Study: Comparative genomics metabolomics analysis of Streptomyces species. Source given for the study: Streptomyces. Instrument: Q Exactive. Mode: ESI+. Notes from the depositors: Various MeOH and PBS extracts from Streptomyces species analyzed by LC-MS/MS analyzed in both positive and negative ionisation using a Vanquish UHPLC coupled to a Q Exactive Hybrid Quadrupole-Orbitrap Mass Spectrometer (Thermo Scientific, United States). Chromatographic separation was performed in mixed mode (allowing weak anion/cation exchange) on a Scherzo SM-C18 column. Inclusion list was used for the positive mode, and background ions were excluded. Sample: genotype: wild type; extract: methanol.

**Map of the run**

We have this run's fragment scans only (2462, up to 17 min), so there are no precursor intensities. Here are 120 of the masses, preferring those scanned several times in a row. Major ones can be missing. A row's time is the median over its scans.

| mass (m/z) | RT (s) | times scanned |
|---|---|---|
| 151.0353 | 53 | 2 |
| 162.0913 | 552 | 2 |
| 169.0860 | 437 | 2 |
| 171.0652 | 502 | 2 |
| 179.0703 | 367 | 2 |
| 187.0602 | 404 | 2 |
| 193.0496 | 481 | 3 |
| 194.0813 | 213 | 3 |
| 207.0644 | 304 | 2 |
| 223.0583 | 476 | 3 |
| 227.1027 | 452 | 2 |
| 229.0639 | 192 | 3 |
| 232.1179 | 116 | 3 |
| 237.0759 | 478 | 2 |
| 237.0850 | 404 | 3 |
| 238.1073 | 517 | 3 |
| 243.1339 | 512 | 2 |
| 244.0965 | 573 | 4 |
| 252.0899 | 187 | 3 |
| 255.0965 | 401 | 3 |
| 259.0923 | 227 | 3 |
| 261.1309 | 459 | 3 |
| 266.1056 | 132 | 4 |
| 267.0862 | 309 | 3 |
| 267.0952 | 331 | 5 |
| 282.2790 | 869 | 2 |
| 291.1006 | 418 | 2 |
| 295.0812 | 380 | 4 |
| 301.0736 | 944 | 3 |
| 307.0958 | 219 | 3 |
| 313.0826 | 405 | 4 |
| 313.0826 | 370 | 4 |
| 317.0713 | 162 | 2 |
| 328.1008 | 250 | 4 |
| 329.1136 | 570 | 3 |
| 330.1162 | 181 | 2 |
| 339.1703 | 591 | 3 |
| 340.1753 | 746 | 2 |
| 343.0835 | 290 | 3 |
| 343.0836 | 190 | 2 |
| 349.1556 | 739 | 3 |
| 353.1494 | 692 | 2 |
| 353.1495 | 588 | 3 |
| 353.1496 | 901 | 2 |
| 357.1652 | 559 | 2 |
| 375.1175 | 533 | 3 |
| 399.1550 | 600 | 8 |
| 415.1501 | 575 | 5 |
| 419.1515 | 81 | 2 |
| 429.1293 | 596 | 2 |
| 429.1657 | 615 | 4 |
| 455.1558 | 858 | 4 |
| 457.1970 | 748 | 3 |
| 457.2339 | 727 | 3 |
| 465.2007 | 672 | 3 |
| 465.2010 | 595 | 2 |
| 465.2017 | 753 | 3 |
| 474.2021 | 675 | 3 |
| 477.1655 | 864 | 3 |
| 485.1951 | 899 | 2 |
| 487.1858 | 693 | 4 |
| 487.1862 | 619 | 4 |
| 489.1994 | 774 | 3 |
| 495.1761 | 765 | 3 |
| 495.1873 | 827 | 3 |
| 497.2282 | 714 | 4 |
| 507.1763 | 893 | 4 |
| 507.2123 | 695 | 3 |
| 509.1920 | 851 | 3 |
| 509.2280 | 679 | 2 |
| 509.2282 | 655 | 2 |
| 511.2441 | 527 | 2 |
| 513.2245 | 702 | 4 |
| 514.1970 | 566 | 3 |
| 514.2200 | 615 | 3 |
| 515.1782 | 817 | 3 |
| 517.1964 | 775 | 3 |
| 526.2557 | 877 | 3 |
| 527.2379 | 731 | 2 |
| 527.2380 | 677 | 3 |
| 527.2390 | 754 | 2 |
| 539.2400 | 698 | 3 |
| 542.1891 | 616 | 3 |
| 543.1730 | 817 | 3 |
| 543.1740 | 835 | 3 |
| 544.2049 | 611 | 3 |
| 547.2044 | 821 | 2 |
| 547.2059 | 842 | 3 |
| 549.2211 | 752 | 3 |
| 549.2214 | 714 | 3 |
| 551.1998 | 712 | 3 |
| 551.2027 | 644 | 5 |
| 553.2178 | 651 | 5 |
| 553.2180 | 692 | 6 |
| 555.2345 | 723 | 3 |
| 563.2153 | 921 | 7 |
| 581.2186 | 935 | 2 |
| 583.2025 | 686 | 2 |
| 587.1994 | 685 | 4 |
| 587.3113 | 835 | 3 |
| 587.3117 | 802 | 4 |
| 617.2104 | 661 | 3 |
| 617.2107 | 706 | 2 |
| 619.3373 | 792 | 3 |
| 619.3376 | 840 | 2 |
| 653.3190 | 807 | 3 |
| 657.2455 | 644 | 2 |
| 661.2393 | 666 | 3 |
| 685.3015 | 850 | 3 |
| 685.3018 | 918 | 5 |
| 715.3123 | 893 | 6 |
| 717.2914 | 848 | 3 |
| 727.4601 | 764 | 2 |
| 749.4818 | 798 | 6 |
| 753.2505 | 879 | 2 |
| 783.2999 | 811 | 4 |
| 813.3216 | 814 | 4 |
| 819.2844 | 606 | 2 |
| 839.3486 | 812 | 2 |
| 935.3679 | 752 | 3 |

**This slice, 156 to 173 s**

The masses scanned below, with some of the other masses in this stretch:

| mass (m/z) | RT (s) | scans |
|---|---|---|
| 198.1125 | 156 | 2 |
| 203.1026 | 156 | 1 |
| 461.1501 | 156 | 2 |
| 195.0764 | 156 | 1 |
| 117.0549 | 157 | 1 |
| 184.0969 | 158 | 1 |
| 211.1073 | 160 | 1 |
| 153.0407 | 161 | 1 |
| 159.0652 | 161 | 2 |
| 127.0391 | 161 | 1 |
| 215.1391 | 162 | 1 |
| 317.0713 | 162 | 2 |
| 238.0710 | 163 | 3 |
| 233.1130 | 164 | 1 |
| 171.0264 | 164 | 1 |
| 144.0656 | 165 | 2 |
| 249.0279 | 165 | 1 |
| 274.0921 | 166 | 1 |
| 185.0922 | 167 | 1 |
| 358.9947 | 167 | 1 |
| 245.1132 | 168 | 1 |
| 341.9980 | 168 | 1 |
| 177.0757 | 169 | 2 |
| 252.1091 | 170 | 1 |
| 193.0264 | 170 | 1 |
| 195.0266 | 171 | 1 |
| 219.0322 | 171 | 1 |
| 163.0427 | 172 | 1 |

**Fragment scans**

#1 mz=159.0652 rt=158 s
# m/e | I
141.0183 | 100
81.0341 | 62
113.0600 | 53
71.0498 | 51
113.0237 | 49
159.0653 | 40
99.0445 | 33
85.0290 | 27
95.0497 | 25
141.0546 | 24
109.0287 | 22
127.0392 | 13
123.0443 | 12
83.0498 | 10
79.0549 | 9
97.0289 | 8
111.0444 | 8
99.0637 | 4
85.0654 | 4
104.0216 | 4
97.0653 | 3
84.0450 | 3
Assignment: Neutral losses: CH2O2 to 113.0600, C2H6O to 113.0237, C2H4O2 to 99.0445, CH2O2 + H2O to 95.0497. Ion C7H11O4+, likely [M+H]+ of C7H10O4; structure open.

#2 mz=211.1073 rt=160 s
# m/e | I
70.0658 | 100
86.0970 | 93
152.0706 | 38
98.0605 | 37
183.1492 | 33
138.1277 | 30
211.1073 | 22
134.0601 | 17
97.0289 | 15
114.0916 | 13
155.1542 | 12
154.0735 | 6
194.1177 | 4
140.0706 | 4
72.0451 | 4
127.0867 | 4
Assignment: Ion C10H15N2O3+, likely [M+H]+ of C10H14N2O3; structure open.
Ranked candidates for C10H14N2O3 [M+H]+: Cyclic-Pro-hyp, O=C1C2CC(O)CN2C(=O)C2CCCN12 0.18; none of these 0.82

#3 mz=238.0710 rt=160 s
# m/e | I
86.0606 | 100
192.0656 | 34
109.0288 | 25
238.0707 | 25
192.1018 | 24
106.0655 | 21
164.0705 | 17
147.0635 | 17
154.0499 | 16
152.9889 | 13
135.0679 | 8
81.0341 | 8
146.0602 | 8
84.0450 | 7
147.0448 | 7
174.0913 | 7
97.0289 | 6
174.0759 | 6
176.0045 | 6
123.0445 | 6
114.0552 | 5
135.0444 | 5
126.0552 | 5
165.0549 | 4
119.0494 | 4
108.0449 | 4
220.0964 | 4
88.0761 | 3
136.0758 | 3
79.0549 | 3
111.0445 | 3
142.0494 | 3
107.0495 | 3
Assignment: Tentative composition C11H12NO5+.

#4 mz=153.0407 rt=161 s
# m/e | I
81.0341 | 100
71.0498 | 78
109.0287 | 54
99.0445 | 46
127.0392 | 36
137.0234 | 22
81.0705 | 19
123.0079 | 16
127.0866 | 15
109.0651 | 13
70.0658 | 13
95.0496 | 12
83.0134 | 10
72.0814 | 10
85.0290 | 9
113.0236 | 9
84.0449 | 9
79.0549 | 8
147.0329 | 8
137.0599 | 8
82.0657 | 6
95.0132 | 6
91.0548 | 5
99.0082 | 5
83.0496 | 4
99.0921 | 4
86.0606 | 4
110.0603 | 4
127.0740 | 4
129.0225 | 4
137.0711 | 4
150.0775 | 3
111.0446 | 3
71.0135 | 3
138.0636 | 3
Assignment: Tentative composition C5H5N4O2+. This scan alone may not settle the call. Much of the strong signal is not assigned to this ion.

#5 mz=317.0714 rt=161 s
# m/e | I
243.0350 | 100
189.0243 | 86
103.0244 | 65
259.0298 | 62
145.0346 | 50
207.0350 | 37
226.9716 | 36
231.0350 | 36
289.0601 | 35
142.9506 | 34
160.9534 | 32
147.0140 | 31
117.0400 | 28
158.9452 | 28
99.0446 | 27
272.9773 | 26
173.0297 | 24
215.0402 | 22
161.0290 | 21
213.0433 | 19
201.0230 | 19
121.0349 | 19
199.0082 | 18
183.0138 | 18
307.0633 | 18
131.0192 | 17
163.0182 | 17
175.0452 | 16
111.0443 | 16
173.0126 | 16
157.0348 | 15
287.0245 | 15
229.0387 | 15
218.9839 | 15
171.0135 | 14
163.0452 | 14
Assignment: Neutral losses: C6H10O4 to 171.0135. By mass alone: 111.0443 C6H7O2+, 99.0446 C5H7O2+. Formula: undetermined. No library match.

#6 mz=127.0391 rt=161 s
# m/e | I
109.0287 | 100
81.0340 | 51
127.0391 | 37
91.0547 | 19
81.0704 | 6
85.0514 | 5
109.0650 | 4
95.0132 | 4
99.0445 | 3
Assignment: Ion formula C6H7O3+; adduct and structure open.

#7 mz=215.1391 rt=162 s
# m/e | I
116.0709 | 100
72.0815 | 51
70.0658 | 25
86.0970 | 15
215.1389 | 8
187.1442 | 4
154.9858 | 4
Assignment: Assigned ions: 116.0709 C5H10NO2+, 86.0970 C5H12N+, 72.0815 C4H10N+, 70.0658 C4H8N+. [M+H]+, C10H18N2O3, CC(C)C(N)C(=O)N1CCCC1C(=O)O, Valylproline [level 2]. Belongs to Carboxylic acids and derivatives.

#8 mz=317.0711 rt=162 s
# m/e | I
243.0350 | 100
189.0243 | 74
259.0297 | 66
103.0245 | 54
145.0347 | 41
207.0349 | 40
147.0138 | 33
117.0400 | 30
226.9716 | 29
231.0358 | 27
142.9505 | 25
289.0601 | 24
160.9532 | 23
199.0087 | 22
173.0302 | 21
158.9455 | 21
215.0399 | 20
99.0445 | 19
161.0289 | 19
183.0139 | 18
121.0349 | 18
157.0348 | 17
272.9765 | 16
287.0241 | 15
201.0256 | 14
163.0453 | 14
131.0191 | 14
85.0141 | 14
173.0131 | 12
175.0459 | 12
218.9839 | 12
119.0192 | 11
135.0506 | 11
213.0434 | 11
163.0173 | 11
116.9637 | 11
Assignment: By mass alone: 99.0445 C5H7O2+. Formula: undetermined. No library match.

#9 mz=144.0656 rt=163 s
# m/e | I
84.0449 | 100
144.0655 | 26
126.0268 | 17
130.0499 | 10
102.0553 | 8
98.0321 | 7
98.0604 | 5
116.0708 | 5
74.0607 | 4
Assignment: Assigned ions: 130.0499 C5H8NO3+, 84.0449 C4H6NO+. Ion formula C6H10NO3+; adduct and structure open.

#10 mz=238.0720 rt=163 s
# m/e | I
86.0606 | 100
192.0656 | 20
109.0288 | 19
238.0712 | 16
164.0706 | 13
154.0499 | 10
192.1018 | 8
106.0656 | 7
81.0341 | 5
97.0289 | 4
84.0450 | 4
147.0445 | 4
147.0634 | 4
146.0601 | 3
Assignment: Neutral losses: C5H7NO3 to 109.0288. Tentative composition C11H12NO5+.

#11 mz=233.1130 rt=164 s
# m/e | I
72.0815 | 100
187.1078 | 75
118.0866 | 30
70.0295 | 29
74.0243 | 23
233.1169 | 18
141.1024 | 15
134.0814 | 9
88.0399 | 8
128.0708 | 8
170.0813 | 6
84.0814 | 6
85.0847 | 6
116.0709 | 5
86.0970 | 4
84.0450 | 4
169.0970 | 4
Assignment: Ion C9H17N2O5+, likely [M+H]+ of C9H16N2O5; structure open.
Ranked candidates for C9H16N2O5 [M+H]+: CC(C)C(NC(=O)CC(N)C(=O)O)C(=O)O 0.46; Aspartyl-Valine, CC(C)C(NC(=O)C(N)CC(=O)O)C(=O)O 0.17; none of these 0.37

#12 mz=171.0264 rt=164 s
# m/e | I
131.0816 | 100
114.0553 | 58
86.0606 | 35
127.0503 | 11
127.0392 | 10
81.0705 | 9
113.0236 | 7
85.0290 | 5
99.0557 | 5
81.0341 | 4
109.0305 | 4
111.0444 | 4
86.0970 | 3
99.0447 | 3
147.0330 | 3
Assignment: Ion formula C5H8NaO5+; adduct and structure open. Another ion of the same compound would help confirm this. Much of the strong signal is not assigned to this ion.

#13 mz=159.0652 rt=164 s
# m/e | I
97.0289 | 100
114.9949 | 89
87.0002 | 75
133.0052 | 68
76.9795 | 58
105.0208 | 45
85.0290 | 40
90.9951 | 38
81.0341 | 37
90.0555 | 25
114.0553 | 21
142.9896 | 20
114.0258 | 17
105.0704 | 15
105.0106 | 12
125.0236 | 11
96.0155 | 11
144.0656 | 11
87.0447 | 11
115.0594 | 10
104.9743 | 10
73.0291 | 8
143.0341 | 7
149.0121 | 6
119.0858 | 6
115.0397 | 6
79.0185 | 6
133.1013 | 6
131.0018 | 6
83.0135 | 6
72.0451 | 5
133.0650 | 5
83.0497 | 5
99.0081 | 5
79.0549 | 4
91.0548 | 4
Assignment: Fragments: 125.0236 C6H5O3+, 97.0289 C5H5O2+, 87.0447 C4H7O2+, 85.0290 C4H5O2+, 81.0341 C5H5O+, 73.0291 C3H5O2+. Ion C7H11O4+, likely [M+H]+ of C7H10O4; structure open. Much of the strong signal is not assigned to this ion.

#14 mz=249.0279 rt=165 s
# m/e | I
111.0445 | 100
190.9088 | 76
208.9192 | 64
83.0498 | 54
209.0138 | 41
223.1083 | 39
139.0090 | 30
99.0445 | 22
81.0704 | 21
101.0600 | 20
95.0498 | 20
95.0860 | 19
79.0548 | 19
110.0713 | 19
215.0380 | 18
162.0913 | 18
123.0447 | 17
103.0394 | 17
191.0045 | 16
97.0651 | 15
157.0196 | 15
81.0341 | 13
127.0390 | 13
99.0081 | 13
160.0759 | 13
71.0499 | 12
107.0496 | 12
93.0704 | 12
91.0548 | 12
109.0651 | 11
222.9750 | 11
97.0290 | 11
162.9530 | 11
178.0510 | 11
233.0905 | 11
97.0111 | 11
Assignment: By mass alone: 111.0445 C6H7O2+, 101.0600 C5H9O2+, 99.0445 C5H7O2+, 95.0498 C6H7O+, 83.0498 C5H7O+. Formula: undetermined. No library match.

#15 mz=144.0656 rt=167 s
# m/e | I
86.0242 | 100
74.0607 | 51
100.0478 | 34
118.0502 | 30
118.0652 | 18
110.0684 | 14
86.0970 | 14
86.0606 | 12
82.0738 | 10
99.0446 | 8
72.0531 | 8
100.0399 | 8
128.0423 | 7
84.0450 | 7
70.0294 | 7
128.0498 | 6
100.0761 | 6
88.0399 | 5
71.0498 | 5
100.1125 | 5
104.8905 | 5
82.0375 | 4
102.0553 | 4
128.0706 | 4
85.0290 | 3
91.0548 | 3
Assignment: Ion formula C6H10NO3+; adduct and structure open.

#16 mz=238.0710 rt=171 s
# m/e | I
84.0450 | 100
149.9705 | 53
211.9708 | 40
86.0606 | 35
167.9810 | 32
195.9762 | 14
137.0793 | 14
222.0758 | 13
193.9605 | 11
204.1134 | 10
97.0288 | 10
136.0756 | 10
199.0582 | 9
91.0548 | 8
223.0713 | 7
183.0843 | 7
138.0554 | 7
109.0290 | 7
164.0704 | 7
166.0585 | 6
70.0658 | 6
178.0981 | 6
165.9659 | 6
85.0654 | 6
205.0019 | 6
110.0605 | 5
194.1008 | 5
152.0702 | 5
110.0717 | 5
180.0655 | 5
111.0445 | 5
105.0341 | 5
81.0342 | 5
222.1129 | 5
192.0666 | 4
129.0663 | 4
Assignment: Ion C11H12NO5+, likely [M+H]+ of C11H11NO5; structure open. Much of the strong signal is not assigned to this ion.

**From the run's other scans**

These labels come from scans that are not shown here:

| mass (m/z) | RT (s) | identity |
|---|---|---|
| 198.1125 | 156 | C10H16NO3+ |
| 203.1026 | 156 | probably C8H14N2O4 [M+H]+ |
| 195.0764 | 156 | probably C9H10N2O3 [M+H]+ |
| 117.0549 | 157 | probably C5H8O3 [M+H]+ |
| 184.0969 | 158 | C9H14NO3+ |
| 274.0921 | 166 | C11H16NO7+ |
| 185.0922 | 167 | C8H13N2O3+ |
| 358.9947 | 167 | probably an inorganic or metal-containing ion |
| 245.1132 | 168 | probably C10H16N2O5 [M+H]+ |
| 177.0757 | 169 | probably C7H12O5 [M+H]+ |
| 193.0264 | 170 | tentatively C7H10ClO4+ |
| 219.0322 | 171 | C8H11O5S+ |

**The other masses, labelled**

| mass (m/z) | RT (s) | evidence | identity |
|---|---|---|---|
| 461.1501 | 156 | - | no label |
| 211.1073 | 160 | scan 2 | probably C10H14N2O3 [M+H]+ |
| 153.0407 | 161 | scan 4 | tentatively C5H5N4O2+ (the spectrum may be mixed) |
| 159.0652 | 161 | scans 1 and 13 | probably C7H10O4 [M+H]+ |
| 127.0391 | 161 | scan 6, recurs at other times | C6H7O3+ (perhaps background, or a peak's tail) |
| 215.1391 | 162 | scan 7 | putatively Valylproline, C10H18N2O3 [M+H]+ |
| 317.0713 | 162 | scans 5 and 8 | no label |
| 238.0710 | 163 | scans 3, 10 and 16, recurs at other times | probably C11H11NO5 [M+H]+ (the spectrum may be mixed) (perhaps background, or a peak's tail) |
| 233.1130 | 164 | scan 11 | probably C9H16N2O5 [M+H]+ |
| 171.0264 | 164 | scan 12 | probably C5H8NaO5+ (the spectrum may be mixed) |
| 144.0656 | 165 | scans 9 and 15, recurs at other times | C6H10NO3+ (perhaps background, or a peak's tail) |
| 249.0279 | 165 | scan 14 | no label |
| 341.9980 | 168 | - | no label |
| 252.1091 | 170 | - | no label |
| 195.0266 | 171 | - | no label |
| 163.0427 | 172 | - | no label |